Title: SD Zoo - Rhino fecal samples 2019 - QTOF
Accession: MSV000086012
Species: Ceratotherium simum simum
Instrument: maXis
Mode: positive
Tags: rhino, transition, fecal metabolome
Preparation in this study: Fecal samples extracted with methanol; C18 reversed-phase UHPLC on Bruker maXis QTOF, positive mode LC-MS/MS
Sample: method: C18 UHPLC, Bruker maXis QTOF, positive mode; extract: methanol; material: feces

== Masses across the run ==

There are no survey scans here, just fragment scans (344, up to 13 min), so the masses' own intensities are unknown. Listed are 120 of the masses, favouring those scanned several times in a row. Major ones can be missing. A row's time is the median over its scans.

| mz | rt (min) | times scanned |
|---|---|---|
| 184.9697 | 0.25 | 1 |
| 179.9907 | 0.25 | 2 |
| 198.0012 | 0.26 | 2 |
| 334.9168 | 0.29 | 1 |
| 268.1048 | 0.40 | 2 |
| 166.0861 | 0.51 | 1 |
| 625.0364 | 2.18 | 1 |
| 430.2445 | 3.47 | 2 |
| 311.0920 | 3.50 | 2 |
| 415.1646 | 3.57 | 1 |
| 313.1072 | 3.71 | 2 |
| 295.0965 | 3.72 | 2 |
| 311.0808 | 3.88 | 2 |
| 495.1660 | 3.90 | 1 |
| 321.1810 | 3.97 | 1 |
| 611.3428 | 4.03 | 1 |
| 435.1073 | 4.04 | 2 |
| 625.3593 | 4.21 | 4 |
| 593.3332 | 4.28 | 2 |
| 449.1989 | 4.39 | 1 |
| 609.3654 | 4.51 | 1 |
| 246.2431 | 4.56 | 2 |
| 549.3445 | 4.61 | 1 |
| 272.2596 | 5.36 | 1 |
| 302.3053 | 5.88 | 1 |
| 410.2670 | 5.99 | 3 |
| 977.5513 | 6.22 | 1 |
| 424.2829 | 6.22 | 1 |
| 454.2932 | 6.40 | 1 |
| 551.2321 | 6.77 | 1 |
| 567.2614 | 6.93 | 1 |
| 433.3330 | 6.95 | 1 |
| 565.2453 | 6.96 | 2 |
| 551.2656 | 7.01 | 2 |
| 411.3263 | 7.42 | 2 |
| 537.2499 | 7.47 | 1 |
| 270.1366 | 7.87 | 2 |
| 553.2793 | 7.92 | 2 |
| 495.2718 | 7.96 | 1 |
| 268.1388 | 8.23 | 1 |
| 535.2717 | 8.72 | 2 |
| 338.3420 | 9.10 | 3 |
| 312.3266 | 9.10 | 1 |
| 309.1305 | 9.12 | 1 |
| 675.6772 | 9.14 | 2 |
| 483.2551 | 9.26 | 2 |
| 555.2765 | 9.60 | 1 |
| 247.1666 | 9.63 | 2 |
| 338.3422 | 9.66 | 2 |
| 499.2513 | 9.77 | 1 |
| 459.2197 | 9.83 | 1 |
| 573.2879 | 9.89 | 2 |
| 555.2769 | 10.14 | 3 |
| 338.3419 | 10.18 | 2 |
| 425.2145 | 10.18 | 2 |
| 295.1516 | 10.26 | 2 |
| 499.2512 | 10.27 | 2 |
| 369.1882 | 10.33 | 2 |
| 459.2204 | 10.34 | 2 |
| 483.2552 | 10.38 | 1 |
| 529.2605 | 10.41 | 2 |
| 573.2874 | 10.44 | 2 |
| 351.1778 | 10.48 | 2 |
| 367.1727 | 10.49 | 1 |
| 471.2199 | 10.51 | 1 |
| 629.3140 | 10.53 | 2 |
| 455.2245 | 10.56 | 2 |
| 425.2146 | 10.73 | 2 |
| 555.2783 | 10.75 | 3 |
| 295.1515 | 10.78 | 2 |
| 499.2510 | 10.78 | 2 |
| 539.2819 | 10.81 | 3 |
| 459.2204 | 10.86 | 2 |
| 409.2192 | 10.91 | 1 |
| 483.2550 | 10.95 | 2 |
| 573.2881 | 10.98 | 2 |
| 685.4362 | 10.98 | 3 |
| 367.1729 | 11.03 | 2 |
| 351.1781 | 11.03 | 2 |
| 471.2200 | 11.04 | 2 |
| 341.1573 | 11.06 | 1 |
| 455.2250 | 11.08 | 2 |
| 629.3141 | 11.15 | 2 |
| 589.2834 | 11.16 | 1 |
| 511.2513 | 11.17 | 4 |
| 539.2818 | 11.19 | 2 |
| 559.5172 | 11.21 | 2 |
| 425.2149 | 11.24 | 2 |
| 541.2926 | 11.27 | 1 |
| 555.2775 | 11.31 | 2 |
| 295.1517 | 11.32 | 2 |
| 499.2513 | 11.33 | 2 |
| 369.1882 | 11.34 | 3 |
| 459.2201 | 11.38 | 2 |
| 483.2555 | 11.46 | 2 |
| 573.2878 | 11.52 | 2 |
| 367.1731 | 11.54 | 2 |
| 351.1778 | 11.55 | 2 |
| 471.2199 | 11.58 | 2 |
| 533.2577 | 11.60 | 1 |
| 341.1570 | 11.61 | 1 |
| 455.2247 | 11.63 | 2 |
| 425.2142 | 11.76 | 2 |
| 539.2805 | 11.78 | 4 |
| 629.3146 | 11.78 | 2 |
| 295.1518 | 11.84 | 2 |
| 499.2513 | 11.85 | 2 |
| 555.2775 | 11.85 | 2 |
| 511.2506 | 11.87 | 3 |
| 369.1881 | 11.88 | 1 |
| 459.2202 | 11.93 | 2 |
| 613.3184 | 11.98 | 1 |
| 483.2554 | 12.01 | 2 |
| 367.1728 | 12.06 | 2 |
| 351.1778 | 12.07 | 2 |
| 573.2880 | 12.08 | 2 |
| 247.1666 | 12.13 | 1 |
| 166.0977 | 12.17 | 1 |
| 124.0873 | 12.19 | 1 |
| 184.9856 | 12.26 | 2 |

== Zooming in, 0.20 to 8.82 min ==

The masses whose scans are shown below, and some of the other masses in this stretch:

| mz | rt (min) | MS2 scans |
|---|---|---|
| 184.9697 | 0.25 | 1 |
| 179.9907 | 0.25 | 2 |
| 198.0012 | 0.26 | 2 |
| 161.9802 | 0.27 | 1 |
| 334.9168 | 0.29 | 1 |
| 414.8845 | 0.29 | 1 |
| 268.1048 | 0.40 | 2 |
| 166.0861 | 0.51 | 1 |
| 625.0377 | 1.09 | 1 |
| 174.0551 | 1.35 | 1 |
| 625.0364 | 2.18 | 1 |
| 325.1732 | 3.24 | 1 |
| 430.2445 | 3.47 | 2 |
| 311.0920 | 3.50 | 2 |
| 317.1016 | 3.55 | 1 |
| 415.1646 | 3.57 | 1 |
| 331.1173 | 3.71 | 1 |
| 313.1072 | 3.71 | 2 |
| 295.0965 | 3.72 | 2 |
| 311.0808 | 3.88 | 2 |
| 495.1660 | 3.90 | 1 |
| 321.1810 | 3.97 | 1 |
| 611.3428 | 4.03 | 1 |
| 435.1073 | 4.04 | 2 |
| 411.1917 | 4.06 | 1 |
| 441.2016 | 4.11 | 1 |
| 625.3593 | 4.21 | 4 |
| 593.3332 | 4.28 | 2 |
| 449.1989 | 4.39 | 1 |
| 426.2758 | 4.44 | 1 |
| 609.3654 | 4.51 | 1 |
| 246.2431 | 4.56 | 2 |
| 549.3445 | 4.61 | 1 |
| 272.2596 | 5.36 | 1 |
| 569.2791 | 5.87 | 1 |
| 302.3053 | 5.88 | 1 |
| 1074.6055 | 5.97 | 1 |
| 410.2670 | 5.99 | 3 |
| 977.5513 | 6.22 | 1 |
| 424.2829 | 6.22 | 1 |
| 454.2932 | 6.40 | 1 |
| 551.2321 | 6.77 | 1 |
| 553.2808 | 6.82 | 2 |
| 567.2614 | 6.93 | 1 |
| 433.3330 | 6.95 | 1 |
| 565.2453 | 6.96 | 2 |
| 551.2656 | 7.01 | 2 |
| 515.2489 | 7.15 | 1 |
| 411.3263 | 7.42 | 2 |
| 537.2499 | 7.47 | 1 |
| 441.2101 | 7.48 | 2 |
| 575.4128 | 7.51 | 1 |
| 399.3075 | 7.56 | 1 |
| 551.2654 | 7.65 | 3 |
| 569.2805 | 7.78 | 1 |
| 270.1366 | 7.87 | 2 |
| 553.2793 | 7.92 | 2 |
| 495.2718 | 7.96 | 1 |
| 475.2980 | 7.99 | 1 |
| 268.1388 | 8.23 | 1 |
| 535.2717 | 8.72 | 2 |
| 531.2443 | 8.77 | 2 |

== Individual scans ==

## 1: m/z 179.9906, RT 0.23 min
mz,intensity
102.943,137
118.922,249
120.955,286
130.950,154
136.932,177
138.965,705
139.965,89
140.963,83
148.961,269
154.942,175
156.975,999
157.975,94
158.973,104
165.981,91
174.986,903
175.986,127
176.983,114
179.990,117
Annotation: Likely inorganic or metal-containing ion.

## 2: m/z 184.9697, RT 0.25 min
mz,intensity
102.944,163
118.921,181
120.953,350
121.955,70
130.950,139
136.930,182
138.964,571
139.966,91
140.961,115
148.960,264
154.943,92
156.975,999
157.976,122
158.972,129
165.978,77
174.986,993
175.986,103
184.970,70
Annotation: Likely inorganic or metal-containing ion.

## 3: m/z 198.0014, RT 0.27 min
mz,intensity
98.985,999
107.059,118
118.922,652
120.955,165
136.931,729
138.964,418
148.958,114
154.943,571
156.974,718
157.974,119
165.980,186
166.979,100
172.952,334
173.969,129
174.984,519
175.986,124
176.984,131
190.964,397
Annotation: Likely inorganic or metal-containing ion.

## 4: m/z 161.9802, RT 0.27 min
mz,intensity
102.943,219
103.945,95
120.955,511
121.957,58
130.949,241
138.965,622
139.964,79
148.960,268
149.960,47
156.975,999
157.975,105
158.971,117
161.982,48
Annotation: Likely inorganic or metal-containing ion.

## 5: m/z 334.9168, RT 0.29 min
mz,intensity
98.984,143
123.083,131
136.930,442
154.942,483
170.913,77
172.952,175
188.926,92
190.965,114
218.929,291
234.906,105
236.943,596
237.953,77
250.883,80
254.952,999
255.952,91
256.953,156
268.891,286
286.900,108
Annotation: Likely inorganic or metal-containing ion.

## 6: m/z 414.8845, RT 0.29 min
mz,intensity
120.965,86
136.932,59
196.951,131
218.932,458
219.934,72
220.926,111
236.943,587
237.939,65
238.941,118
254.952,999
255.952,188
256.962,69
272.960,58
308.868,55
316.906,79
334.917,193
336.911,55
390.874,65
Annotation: Likely inorganic or metal-containing ion.

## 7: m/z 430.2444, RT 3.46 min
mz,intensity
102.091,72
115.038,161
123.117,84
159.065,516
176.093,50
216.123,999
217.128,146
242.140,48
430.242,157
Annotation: Likely COC(=O)CCC(=O)OCCN1C(C)(C)CC(OC(=O)CCC(=O)OC)CC1(C)C (C21H35NO8, [M+H]+).
Structure candidates for C21H35NO8 [M+H]+, most likely first: COC(=O)CCC(=O)OCCN1C(C)(C)CC(OC(=O)CCC(=O)OC)CC1(C)C 0.78; something else 0.22
Peak assignments: 102.091: C5H12NO+; 115.038: C5H7O3+ (*C(=O)CCC(=O)OC); 123.117: C9H15+; 159.065: C7H11O4+ (*CCOC(=O)CCC(=O)OC); 176.093: C7H14NO4+; 216.123: C10H18NO4+; 242.140: C12H20NO4+; 430.242: C21H36NO8+ precursor

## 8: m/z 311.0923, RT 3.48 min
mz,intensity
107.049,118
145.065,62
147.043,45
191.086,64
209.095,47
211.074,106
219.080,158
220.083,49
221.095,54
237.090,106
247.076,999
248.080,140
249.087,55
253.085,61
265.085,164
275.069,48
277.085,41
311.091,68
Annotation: Likely formula C18H14O5 ([M+H]+, ion C18H15O5+).
Peak assignments: 107.049: C7H7O+; 145.065: C10H9O+; 147.043: C9H7O2+; 191.086: C15H11+; 209.095: C15H13O+; 211.074: C14H11O2+; 219.080: C16H11O+; 221.095: C16H13O+; 237.090: C16H13O2+; 247.076: C17H11O2+; 253.085: C16H13O3+; 265.085: C17H13O3+; 275.069: C18H11O3+; 311.091: C18H15O5+ precursor

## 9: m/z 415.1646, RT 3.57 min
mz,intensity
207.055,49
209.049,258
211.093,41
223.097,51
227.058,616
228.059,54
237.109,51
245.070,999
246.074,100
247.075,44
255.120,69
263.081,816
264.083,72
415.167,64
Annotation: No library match. Candidate ion formulas, none certain: C17H27N4O6S+ 0.10.

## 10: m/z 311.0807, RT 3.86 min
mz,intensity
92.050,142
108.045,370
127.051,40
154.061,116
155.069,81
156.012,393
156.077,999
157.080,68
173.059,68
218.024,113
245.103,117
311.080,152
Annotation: Likely Sulfadimethoxine, COc1cc(NS(=O)(=O)c2ccc(N)cc2)nc(OC)n1 (C12H14N4O4S, [M+H]+).
Structure candidates for C12H14N4O4S [M+H]+, most likely first: Sulfadimethoxine, COc1cc(NS(=O)(=O)c2ccc(N)cc2)nc(OC)n1 0.79; sulphamoprine, COc1cc(OC)nc(NS(=O)(=O)c2ccc(N)cc2)n1 0.09; Sulfadoxine, COc1ncnc(NS(=O)(=O)c2ccc(N)cc2)c1OC 0.05; something else 0.07
Peak assignments: 92.050: C6H6N+ (*c1ccc(N)cc1); 108.045: C6H6NO+; 127.051: C5H7N2O2+; 154.061: C6H8N3O2+ (*Nc1cc(OC)nc(OC)n1); 156.012: C6H6NO2S+ (*S(=O)(=O)c1ccc(N)cc1); 156.077: C6H10N3O2+ (*Nc1cc(OC)nc(OC)n1); 218.024: C6H8N3O4S+ (*S(=O)(=O)Nc1cc(OC)nc(OC)n1); 245.103: C12H13N4O2+; 311.080: C12H15N4O4S+ precursor

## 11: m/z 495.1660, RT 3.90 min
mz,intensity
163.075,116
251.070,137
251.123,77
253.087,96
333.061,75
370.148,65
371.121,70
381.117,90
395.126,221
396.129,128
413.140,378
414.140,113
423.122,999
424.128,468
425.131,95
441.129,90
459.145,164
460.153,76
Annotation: Best ion formula, uncertain: C27H27O9+.
Peak assignments: 251.070: C16H11O3+; 253.087: C16H13O3+; 333.061: C16H13O8+; 381.117: C18H21O9+; 395.126: C26H19O4+; 413.140: C26H21O5+; 423.122: C27H19O5+; 459.145: C27H23O7+

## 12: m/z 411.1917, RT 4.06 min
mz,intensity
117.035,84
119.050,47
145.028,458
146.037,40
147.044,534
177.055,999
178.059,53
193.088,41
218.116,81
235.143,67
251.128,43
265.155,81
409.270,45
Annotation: Likely COc1cc(C=CC(=O)NCCCCNC(=O)C=Cc2ccc(O)cc2)ccc1O (C23H26N2O5, [M+H]+). Class: Cinnamic acids and derivatives.
Structure candidates for C23H26N2O5 [M+H]+, most likely first: COc1cc(C=CC(=O)NCCCCNC(=O)C=Cc2ccc(O)cc2)ccc1O 0.72; Coumaroyl feruloylputrescine, COc1cc(C=CC(=O)N(CCCCN)C(=O)C=Cc2ccc(O)cc2)ccc1O 0.04; something else 0.24
Peak assignments: 119.050: C8H7O+ (*C=Cc1ccc(O)cc1); 145.028: C9H5O2+; 147.044: C9H7O2+ coumaroyl acylium; 177.055: C10H9O3+ feruloyl acylium; 218.116: C13H16NO2+ (*CCCCNC(=O)C=Cc1ccc(O)cc1); 251.128: C14H19O4+; 265.155: C14H21N2O3+

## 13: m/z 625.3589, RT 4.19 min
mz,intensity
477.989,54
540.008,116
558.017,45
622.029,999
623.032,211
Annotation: The ion is C34H49N4O7+. This scan alone may not settle the call. Some main peaks are unassigned, so the spectrum may be mixed.

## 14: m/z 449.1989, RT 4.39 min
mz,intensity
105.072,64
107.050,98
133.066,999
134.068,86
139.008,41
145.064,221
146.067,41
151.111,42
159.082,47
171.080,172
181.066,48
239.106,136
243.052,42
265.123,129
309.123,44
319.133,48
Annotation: Likely formula C27H28O6 ([M+H]+, ion C27H29O6+).
Peak assignments: 107.050: C7H7O+; 133.066: C9H9O+; 145.064: C10H9O+; 151.111: C10H15O+; 171.080: C12H11O+; 239.106: C16H15O2+; 265.123: C18H17O2+; 319.133: C21H19O3+

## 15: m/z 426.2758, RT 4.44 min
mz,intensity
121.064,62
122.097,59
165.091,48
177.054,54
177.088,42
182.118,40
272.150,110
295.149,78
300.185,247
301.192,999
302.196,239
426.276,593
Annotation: Best ion formula, uncertain: C25H36N3O3+.
Peak assignments: 122.097: C8H12N+; 165.091: C10H13O2+; 177.054: C10H9O3+; 182.118: C10H16NO2+; 301.192: C18H25N2O2+; 426.276: C25H36N3O3+ precursor

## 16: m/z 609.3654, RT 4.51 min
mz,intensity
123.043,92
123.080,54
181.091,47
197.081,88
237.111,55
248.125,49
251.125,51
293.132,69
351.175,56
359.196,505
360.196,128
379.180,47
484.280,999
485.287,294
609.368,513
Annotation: Best ion formula, uncertain: C34H49N4O6+.
Peak assignments: 123.080: C8H11O+; 248.125: C9H18N3O5+; 251.125: C9H19N2O6+; 293.132: C23H17+; 359.196: C20H27N2O4+; 360.196: C24H26NO2+; 484.280: C27H38N3O5+; 485.287: C29H41O6+; 609.368: C34H49N4O6+ precursor

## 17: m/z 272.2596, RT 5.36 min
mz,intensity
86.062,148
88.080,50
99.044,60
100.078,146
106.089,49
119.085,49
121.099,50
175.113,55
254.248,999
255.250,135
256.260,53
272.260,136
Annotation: Likely formula C16H33NO2 ([M+H]+, ion C16H34NO2+). This scan alone may not settle the call.
Peak assignments: 99.044: C5H7O2+; 119.085: C9H11+; 254.248: C16H32NO+; 272.260: C16H34NO2+ precursor

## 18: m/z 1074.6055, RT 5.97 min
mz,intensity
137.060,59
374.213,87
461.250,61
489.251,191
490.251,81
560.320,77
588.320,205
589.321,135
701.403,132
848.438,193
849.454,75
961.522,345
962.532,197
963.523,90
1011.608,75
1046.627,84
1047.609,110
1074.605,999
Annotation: Likely formula C56H83N9O10S ([M+H]+, ion C56H84N9O10S+). Class: Carboxylic acids and derivatives.
Structure candidates for C56H83N9O10S [M+H]+, most likely first: CCC(C)C1N=C(O)C(CC(C)C)N=C(O)C(CC[S+](C)[O-])N=C(O)C(C(C)CC)N=C(O)C(C(C)C)N=C(O)C(Cc2ccccc2)N=C(O)C(Cc2ccccc2)N=C(O)C2CCCN2C(=O)C2CCCN2C1=O 0.44; Cyclolinopeptide C, CCC(C)C1NC(=O)C(CC[S+](C)[O-])NC(=O)C(C(C)CC)NC(=O)C(C(C)C)NC(=O)C(Cc2ccccc2)NC(=O)C(Cc2ccccc2)NC(=O)C2CCCN2C(=O)C2CCCN2C(=O)C(C(C)CC)NC1=O 0.17; something else 0.39

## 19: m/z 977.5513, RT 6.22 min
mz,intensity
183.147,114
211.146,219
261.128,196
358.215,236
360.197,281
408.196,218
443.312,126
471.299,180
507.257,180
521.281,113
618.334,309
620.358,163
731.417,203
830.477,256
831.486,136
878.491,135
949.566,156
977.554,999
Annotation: [M+H]+ of C51H76N8O9S; a weak lead is Cyclolinopeptide E, CCC(C)C1NC(=O)C(Cc2ccccc2)NC(=O)C(C(C)CC)NC(=O)C2CCCN2C(=O)C(Cc2ccccc2)NC(=O)C(C(C)C)NC(=O)C(C(C)CC)NC(=O)C(CC[S+](C)[O-])NC1=O or something close to it. Class: Carboxylic acids and derivatives.
Peak assignments: 878.491: C46H68N7O8S+; 949.566: C50H77N8O8S+; 977.554: C51H77N8O9S+ precursor

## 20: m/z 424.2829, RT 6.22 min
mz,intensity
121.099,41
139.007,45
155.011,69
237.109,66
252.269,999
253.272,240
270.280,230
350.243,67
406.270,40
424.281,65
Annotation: Likely formula C20H42NO6P ([M+H]+, ion C20H43NO6P+). Class: Glycerophospholipids.
Peak assignments: 155.011: C3H8O5P+; 252.269: C17H34N+; 270.280: C17H36NO+; 406.270: C20H41NO5P+; 424.281: C20H43NO6P+ precursor

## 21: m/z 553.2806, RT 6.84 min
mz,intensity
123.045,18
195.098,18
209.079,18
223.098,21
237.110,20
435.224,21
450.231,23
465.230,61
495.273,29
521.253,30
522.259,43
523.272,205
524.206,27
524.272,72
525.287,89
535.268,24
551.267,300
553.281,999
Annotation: Best ion formula, uncertain: C30H42NaO8+. This scan alone may not settle the call.

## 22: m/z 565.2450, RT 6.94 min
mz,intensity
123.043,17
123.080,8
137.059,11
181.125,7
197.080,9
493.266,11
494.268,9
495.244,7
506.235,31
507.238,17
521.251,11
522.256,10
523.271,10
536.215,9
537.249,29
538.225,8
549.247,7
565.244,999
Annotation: Best ion formula, uncertain: C33H33N4O5+.
Peak assignments: 123.080: C8H11O+; 507.238: C31H31N4O3+; 521.251: C32H33N4O3+; 536.215: C32H30N3O5+; 537.249: C32H33N4O4+; 565.244: C33H33N4O5+ precursor

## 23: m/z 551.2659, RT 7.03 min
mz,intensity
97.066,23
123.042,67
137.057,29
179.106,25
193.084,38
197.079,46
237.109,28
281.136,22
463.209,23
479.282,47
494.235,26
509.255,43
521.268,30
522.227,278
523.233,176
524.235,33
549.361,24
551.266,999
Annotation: Likely formula C33H34N4O4 ([M+H]+, ion C33H35N4O4+). Class: Tetrapyrroles and derivatives. This scan alone may not settle the call.
Structure candidates for C33H34N4O4 [M+H]+, most likely first: CCCC1=C(C)c2cc3nc(cc4[nH]c(cc5[nH]c6c(c1n2)C(=O)OC(=O)c6c5C)C(CC)C4C)C(C(C)=O)=C3C 0.12; CCC1=C(C)C2=NC1=CC1=NC3=C(C(=O)OC(=O)C3=C1C)C1=NC(=CC3=NC(=C2)C(CC)=C3C)C(C)C1CCCO (in silico) 0.03; something else 0.85
Peak assignments: 97.066: C6H9O+; 179.106: C11H15O2+; 479.282: C31H35N4O+; 494.235: C32H32NO4+; 509.255: C31H33N4O3+; 523.233: C31H31N4O4+; 551.266: C33H35N4O4+ precursor

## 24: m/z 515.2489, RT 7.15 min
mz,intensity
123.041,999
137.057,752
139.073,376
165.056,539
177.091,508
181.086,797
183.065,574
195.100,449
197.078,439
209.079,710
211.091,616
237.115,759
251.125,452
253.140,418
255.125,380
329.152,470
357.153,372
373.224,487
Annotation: Best ion formula, uncertain: C23H40NaO11+. This scan alone may not settle the call.
Peak assignments: 139.073: C6H12NaO2+; 251.125: C12H20NaO4+; 253.140: C12H22NaO4+; 373.224: C19H33O7+

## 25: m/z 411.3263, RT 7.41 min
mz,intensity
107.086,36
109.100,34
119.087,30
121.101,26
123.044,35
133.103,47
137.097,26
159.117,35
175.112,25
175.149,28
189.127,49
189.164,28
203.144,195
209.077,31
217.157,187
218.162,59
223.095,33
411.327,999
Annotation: Best ion formula, uncertain: C28H43O2+.
Peak assignments: 107.086: C8H11+; 109.100: C8H13+; 121.101: C9H13+; 137.097: C9H13O+; 159.117: C12H15+; 175.112: C12H15O+; 175.149: C13H19+; 189.127: C13H17O+; 189.164: C14H21+; 203.144: C14H19O+; 217.157: C15H21O+; 411.327: C28H43O2+ precursor

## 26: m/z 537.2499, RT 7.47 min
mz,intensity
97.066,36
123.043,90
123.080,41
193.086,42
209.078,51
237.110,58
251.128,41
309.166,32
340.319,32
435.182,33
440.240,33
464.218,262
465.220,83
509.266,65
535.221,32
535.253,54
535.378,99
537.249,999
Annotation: Likely formula C32H32N4O4 ([M+H]+, ion C32H33N4O4+). This scan alone may not settle the call.
Structure candidates for C32H32N4O4 [M+H]+, most likely first: C=Cc1c(C)c2cc3nc(cc4[nH]c(cc5nc(cc1[nH]2)C(C)=C5CC)c(C)c4C(=O)O)C(CCC(=O)O)=C3C 0.08; CCC1=C(C)C2=CC3=NC(=CC4=NC(=CC5=NC(=CC1=N2)C(C)=C5)C(C)=C4CCC(=O)O)C(CCC(=O)O)=C3C 0.04; something else 0.88
Peak assignments: 97.066: C6H9O+; 123.080: C8H11O+; 309.166: C24H21+; 435.182: C27H23N4O2+; 537.249: C32H33N4O4+ precursor

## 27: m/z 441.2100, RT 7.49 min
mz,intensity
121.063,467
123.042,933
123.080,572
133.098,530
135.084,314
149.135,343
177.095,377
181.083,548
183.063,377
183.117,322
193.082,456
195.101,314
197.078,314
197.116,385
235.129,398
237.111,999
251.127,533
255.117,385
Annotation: Likely formula C20H34O9 ([M+Na]+, ion C20H34NaO9+). This scan alone may not settle the call.
Peak assignments: 123.080: C8H11O+; 183.117: C14H15+

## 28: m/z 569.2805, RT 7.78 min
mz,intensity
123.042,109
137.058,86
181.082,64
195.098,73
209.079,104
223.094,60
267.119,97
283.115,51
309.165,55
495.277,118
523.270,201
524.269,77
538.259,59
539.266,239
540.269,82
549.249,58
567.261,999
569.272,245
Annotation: Best ion formula, uncertain: C33H37N4O5+.

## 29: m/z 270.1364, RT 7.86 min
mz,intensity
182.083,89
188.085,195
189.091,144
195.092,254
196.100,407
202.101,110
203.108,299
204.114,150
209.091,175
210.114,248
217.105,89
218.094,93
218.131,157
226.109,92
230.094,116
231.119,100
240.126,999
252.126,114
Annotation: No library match. Candidate ion formulas, none certain: C13H21ClN3O+ 0.51. If right, neutral C13H20ClN3O, [M+H]+. Assuming C13H21ClN3O+: assigned ions: 252.126 C13H19ClN3+, 240.126 C12H19ClN3+, 226.109 C11H17ClN3+, 204.114 C10H19ClNO+, 202.101 C10H17ClNO+, 188.085 C9H15ClNO+. Neutral losses: H2O to 252.126, CH2O to 240.126.

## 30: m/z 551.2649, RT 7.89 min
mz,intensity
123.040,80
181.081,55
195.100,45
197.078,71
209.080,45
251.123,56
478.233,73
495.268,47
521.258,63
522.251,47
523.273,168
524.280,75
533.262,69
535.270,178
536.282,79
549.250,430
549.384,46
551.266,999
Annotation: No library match. Formula: undetermined. Neutral losses: CO to 523.273.

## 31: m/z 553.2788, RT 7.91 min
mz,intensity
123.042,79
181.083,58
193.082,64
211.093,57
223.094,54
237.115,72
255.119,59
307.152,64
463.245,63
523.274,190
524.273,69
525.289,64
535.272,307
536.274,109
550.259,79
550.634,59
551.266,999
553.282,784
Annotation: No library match. Candidate ion formulas, none certain: C27H46NaO8S+ 0.43.

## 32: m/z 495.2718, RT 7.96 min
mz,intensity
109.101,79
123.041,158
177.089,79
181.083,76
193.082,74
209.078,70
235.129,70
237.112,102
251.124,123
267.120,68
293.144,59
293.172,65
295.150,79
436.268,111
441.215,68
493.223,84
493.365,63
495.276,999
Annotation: Best ion formula, uncertain: C28H40NaO6+.
Peak assignments: 109.101: C8H13+; 251.124: C12H20NaO4+; 293.172: C15H26NaO4+; 495.276: C28H40NaO6+ precursor

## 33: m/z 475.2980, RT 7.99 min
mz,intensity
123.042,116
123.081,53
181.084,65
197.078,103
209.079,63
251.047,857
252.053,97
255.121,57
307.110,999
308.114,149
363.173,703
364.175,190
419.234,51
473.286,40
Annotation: Likely formula C28H43O4P ([M+H]+, ion C28H44O4P+). Class: Organic phosphoric acids and derivatives.
Peak assignments: 123.081: C8H11O+; 251.047: C12H12O4P+; 307.110: C16H20O4P+; 363.173: C20H28O4P+; 419.234: C24H36O4P+

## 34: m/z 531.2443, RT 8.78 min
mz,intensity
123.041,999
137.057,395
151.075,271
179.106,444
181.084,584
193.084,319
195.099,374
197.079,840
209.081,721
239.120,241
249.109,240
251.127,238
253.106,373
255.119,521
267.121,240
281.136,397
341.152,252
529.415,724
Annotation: Best ion formula, uncertain: C25H39O12+. This scan alone may not settle the call.

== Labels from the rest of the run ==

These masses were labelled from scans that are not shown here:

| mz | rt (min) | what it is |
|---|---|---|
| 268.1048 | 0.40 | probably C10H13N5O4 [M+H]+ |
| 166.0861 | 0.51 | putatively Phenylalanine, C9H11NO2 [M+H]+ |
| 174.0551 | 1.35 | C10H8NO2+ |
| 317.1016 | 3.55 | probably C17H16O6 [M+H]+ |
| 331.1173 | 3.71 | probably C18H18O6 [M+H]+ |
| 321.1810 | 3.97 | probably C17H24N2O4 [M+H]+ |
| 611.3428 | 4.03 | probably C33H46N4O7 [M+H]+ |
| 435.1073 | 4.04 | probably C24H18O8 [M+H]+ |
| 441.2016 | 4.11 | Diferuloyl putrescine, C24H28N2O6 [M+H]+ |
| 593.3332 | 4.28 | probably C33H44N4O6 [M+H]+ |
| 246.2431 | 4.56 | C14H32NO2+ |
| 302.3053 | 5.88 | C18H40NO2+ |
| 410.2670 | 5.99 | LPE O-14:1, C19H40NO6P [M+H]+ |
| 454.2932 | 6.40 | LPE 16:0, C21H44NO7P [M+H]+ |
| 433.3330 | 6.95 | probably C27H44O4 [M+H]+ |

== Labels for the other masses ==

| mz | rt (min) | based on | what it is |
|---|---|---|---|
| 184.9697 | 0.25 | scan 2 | probably an inorganic or metal-containing ion |
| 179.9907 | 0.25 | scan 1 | probably an inorganic or metal-containing ion |
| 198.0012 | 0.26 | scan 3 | probably an inorganic or metal-containing ion |
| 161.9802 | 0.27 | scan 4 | probably an inorganic or metal-containing ion |
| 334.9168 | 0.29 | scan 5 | probably an inorganic or metal-containing ion |
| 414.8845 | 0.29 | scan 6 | probably an inorganic or metal-containing ion |
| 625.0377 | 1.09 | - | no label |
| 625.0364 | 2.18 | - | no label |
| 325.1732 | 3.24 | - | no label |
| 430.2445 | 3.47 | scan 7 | likely COC(=O)CCC(=O)OCCN1C(C)(C)CC(OC(=O)CCC(=O)OC)CC1(C)C, C21H35NO8 [M+H]+, usually a lab contaminant |
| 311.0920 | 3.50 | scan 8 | probably C18H14O5 [M+H]+ |
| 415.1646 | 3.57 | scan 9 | no label |
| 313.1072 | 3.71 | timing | probably [M+H-H2O]+ of the molecule that gives 331.1173 (C18H18O6) |
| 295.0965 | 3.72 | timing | probably [M+H-2H2O]+ of the molecule that gives 331.1173 (C18H18O6) |
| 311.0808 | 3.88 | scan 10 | likely Sulfadimethoxine, C12H14N4O4S [M+H]+, often an added standard |
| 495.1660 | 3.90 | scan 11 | tentatively C27H27O9+ |
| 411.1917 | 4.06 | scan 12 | likely COc1cc(C=CC(=O)NCCCCNC(=O)C=Cc2ccc(O)cc2)ccc1O, C23H26N2O5 [M+H]+ |
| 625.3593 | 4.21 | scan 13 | probably C34H49N4O7+ (the spectrum may be mixed) |
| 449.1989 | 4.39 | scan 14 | probably C27H28O6 [M+H]+ |
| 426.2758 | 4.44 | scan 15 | tentatively C25H36N3O3+ |
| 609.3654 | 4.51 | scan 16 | tentatively C34H49N4O6+ |
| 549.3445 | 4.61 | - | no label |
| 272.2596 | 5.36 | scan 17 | probably C16H33NO2 [M+H]+ |
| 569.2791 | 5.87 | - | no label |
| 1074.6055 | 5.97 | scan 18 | probably C56H83N9O10S [M+H]+ |
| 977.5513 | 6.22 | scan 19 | tentatively Cyclolinopeptide E or an isomer, C51H76N8O9S [M+H]+ |
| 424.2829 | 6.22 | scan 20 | probably C20H42NO6P [M+H]+ |
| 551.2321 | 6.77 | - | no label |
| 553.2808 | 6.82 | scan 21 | tentatively C30H42NaO8+ |
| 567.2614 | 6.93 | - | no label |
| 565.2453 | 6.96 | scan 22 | tentatively C33H33N4O5+ |
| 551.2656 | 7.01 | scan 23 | probably C33H34N4O4 [M+H]+ |
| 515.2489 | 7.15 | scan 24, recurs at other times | tentatively C23H40NaO11+ (perhaps background, or a peak's tail) |
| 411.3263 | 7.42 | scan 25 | tentatively C28H43O2+ |
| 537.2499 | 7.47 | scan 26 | probably C32H32N4O4 [M+H]+ |
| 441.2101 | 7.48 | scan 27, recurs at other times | probably C20H34O9 [M+Na]+ (perhaps background, or a peak's tail) |
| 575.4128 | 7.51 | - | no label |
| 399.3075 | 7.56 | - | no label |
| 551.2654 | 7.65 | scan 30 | no label |
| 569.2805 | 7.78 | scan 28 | tentatively C33H37N4O5+ |
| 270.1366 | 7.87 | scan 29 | no label |
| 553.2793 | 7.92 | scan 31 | no label |
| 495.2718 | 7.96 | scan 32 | tentatively C28H40NaO6+ |
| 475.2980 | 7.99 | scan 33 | probably C28H43O4P [M+H]+ |
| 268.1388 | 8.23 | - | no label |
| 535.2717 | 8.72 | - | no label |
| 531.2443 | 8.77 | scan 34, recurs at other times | tentatively C25H39O12+ (perhaps background, or a peak's tail) |

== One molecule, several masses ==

- At 3.71 min, 3 masses probably come from one molecule, C18H18O6: 331.1173 [M+H]+, 313.1072 [M+H-H2O]+ and 295.0965 [M+H-2H2O]+.